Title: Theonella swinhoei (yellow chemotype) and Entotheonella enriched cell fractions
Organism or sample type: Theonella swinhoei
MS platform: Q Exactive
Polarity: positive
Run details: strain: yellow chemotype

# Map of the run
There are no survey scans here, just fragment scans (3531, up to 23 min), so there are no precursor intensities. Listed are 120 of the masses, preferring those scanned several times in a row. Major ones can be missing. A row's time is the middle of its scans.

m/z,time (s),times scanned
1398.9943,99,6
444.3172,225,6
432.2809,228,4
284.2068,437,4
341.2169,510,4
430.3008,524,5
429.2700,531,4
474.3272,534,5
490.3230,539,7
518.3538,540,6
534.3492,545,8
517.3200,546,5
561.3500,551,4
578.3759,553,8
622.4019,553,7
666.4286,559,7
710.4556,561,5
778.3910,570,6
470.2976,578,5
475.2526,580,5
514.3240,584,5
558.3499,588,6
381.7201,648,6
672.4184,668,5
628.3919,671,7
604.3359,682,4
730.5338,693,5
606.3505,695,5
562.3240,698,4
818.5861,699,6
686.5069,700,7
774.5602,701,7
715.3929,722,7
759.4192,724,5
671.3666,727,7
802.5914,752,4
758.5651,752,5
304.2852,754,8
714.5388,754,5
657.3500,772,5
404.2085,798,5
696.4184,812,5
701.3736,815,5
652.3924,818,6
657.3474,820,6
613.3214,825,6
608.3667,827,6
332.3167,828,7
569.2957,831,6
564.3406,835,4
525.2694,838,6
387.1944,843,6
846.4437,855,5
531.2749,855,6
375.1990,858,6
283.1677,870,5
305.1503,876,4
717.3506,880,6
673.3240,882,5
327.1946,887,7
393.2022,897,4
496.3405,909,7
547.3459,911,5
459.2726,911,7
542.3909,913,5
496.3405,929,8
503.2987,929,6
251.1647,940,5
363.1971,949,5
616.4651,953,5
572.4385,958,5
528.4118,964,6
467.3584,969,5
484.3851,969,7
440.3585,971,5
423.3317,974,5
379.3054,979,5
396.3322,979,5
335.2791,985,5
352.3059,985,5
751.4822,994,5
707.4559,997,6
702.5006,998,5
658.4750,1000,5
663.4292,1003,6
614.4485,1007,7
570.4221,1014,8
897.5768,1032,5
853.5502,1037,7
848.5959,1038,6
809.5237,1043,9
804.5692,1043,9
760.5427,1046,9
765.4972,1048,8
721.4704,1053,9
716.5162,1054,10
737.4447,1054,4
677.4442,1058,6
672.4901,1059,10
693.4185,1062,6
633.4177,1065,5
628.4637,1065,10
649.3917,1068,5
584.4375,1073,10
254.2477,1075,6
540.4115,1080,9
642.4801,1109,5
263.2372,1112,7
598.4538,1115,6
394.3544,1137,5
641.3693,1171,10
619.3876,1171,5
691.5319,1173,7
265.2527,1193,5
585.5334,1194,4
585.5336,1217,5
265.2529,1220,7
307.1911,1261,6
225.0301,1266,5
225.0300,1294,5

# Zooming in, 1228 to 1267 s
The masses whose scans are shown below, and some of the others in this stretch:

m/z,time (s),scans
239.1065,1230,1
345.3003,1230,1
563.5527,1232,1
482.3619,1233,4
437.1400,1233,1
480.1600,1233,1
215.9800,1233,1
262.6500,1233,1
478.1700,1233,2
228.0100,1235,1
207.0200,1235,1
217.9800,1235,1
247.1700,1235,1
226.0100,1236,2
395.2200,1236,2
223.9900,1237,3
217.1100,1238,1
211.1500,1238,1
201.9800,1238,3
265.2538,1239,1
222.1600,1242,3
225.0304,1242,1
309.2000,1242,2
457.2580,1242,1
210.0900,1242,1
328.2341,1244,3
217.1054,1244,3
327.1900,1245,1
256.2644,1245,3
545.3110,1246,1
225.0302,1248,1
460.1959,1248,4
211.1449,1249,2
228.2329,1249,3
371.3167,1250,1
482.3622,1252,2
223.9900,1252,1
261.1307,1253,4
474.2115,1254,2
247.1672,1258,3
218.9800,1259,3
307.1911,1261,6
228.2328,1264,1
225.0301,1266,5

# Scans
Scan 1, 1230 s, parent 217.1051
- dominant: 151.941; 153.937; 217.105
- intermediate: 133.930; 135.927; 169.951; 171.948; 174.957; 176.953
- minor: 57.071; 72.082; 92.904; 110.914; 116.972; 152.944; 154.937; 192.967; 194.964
Reads as inorganic or metal-containing ion.

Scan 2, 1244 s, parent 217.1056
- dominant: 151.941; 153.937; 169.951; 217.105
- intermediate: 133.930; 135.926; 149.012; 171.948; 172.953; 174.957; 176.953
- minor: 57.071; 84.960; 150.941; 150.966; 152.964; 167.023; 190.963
Reads as inorganic or metal-containing ion. A better scan would help confirm this.

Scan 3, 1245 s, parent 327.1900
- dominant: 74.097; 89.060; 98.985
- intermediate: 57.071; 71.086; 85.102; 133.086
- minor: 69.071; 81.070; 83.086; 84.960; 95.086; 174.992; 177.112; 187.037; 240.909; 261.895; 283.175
Low-mass fragments fit 89.060 C4H9O2+, 85.102 C6H13+, 83.086 C6H11+, 74.097 C4H12N+, 71.086 C5H11+, 57.071 C4H9+. Possible markers: 89.060 (polyethylene glycol unit).

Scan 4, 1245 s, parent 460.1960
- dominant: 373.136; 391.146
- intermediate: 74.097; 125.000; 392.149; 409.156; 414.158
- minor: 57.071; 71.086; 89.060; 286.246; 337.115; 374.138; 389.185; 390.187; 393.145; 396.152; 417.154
Low-mass fragments fit 89.060 C4H9O2+, 74.097 C4H12N+, 71.086 C5H11+.

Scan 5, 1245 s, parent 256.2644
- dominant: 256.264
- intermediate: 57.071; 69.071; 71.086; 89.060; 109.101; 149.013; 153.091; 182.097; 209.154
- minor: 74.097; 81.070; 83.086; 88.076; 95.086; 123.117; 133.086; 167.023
Ion formula probably C16H34NO+. This spectrum alone may not be enough to confirm it.

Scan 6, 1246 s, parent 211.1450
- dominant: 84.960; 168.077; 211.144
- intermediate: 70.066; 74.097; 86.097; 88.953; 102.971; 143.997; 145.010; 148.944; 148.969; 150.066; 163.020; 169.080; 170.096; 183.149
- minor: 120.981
Ion C11H19N2O2+, likely [M+H]+ of C11H18N2O2; structure open. Much of the strong signal is not assigned to this ion.

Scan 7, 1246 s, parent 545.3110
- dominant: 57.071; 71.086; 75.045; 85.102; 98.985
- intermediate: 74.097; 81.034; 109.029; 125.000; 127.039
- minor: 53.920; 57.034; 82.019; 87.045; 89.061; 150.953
A weak lead: LPI O-15:0, C24H49O11P, [M+H]+.
Annotated peaks: 57.034 C3H5O+; 57.071 C4H9+; 71.086 C5H11+; 75.045 C3H7O2+; 81.034 C5H5O+; 85.102 C6H13+; 87.045 C4H7O2+; 89.061 C4H9O2+; 98.985 H4O4P+; 109.029 C6H5O2+; 125.000 C2H6O4P+; 127.039 C6H7O3+

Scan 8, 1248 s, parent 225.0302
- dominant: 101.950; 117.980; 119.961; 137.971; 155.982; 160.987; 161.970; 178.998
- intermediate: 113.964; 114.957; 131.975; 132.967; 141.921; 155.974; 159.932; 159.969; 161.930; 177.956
Reads as inorganic or metal-containing ion.

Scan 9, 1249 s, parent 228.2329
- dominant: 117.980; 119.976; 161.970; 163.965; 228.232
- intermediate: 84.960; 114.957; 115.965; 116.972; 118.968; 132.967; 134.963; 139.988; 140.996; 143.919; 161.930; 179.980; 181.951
Ion formula probably C14H30NO+. This spectrum alone may not be enough to confirm it. Much of the strong signal is not assigned to this ion.

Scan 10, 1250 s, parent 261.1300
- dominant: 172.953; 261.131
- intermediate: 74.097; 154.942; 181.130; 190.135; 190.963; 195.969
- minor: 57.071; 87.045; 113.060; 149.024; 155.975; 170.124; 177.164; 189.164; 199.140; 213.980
Low-mass fragments fit 57.071 C4H9+.

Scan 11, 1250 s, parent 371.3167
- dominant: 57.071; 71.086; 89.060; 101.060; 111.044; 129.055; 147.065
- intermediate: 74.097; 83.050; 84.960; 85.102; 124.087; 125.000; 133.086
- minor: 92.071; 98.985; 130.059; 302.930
Likely Di(2-ethylhexyl) adipate, CCCCC(CC)COC(=O)CCCCC(=O)OCC(CC)CCCC (C22H42O4, [M+H]+).
Annotated peaks: 57.071 C4H9+ (*CCCC); 71.086 C5H11+; 83.050 C5H7O+; 85.102 C6H13+; 101.060 C5H9O2+; 111.044 C6H7O2+; 129.055 C6H9O3+; 147.065 C6H11O4+
Possible structures for C22H42O4 [M+H]+ (probability): Di(2-ethylhexyl) adipate, CCCCC(CC)COC(=O)CCCCC(=O)OCC(CC)CCCC (85%); not listed (15%)

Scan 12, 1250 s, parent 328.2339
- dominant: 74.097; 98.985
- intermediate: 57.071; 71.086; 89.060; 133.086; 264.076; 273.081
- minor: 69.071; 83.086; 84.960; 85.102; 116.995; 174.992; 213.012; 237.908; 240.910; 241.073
Ion formula probably C14H34NO7+. Much of the strong signal is not assigned to this ion.

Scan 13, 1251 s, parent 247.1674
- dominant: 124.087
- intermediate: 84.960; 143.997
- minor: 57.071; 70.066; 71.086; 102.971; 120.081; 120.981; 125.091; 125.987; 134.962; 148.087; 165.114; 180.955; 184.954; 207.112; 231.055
Ion formula probably C12H19N6+. This spectrum alone may not be enough to confirm it.
Annotated peaks: 57.071 C4H9+; 71.086 C5H11+; 120.081 C8H10N+; 124.087 C6H10N3+

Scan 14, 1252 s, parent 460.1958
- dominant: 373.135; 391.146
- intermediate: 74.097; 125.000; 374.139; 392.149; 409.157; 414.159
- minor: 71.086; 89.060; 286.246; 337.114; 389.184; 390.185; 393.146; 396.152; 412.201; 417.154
Low-mass fragments fit 89.060 C4H9O2+, 74.097 C4H12N+, 71.086 C5H11+.

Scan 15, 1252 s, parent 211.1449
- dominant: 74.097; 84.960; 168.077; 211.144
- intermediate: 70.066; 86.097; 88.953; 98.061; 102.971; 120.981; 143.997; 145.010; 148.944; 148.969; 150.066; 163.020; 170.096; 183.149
Ion C11H19N2O2+, likely [M+H]+ of C11H18N2O2; structure open. Much of the strong signal is not assigned to this ion.

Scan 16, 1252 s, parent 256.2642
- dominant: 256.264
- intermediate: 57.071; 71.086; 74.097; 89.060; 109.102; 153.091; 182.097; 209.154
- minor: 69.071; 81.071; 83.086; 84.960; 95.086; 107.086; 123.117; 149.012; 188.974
Ion formula probably C16H34NO+. This spectrum alone may not be enough to confirm it.

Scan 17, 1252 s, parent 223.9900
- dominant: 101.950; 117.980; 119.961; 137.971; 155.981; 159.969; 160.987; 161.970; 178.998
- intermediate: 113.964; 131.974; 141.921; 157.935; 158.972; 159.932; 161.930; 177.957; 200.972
Reads as inorganic or metal-containing ion.

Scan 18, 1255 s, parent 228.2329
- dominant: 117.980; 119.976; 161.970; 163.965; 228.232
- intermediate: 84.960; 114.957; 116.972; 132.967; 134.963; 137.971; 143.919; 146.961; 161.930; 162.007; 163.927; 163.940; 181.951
Ion formula probably C14H30NO+. This spectrum alone may not be enough to confirm it. Much of the strong signal is not assigned to this ion.

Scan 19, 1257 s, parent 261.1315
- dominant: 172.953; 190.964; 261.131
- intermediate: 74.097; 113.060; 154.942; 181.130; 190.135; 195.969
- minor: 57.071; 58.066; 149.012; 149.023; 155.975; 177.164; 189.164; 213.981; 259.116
Low-mass fragments fit 74.097 C4H12N+, 58.066 C3H8N+, 57.071 C4H9+.

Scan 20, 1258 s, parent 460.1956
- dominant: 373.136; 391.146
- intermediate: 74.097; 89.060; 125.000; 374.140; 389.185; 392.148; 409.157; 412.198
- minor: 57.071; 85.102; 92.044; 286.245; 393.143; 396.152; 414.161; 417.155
Low-mass fragments fit 89.060 C4H9O2+, 85.102 C6H13+, 74.097 C4H12N+.

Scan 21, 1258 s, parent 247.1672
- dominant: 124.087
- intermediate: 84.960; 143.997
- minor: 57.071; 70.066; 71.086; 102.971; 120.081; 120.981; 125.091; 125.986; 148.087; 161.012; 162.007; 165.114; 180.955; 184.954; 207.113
Ion formula probably C12H19N6+. This spectrum alone may not be enough to confirm it.
Annotated peaks: 57.071 C4H9+; 71.086 C5H11+; 120.081 C8H10N+; 124.087 C6H10N3+; 148.087 C8H10N3+ (C4H9N3 lost)

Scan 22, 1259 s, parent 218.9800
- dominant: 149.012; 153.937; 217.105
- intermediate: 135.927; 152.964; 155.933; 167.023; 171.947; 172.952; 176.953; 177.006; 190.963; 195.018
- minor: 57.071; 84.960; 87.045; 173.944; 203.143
Not annotated.

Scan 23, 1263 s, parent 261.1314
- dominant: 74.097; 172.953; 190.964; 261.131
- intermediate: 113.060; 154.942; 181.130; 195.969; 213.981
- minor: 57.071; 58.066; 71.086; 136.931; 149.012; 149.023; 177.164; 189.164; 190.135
Low-mass fragments fit 74.097 C4H12N+, 71.086 C5H11+, 58.066 C3H8N+, 57.071 C4H9+.

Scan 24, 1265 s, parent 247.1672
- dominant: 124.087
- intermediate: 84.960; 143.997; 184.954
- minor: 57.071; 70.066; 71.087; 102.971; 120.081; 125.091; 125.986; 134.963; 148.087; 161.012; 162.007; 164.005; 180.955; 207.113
Ion formula probably C12H19N6+. This spectrum alone may not be enough to confirm it.
Annotated peaks: 57.071 C4H9+; 70.066 C4H8N+; 71.087 C5H11+; 120.081 C8H10N+; 124.087 C6H10N3+

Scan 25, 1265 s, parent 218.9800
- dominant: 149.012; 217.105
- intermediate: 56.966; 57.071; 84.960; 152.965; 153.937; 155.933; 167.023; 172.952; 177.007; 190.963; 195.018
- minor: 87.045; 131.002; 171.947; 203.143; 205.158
No annotation.

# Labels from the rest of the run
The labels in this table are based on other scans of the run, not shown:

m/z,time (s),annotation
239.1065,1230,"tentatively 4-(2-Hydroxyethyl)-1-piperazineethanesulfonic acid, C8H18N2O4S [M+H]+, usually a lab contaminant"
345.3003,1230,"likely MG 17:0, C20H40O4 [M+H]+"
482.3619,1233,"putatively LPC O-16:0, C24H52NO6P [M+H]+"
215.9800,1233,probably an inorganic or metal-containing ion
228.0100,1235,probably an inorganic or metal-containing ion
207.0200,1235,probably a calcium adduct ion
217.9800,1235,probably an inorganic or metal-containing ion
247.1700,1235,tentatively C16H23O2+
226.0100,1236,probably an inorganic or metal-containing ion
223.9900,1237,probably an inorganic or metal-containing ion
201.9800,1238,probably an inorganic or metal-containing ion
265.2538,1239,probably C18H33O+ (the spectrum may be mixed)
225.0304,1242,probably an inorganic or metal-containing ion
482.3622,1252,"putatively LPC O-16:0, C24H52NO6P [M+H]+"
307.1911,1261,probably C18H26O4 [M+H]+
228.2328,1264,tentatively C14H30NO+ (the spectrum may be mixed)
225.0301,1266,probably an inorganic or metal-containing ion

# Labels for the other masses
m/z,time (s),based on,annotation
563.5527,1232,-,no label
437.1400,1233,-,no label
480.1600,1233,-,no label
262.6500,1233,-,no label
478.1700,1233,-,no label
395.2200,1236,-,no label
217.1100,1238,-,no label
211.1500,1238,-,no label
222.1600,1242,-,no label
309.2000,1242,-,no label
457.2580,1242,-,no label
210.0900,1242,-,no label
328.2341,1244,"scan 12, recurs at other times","tentatively C14H34NO7+ (the spectrum may be mixed) (perhaps background, or a peak's tail)"
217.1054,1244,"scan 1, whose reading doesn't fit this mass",no label
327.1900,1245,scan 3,no label
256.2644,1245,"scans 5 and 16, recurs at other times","tentatively C16H34NO+ (perhaps background, or a peak's tail)"
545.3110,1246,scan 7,"tentatively LPI O-15:0, C24H49O11P [M+H]+"
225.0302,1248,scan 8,probably an inorganic or metal-containing ion
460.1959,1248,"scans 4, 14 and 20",no label
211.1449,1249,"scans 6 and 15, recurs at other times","probably C11H18N2O2 [M+H]+ (the spectrum may be mixed) (perhaps background, or a peak's tail)"
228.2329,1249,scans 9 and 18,tentatively C14H30NO+ (the spectrum may be mixed)
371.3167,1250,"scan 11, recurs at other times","likely Di(2-ethylhexyl) adipate, C22H42O4 [M+H]+, usually a lab contaminant (perhaps background, or a peak's tail)"
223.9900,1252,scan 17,probably an inorganic or metal-containing ion
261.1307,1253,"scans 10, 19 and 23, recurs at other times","no label (perhaps background, or a peak's tail)"
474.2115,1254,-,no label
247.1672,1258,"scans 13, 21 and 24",tentatively C12H19N6+
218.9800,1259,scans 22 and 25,no label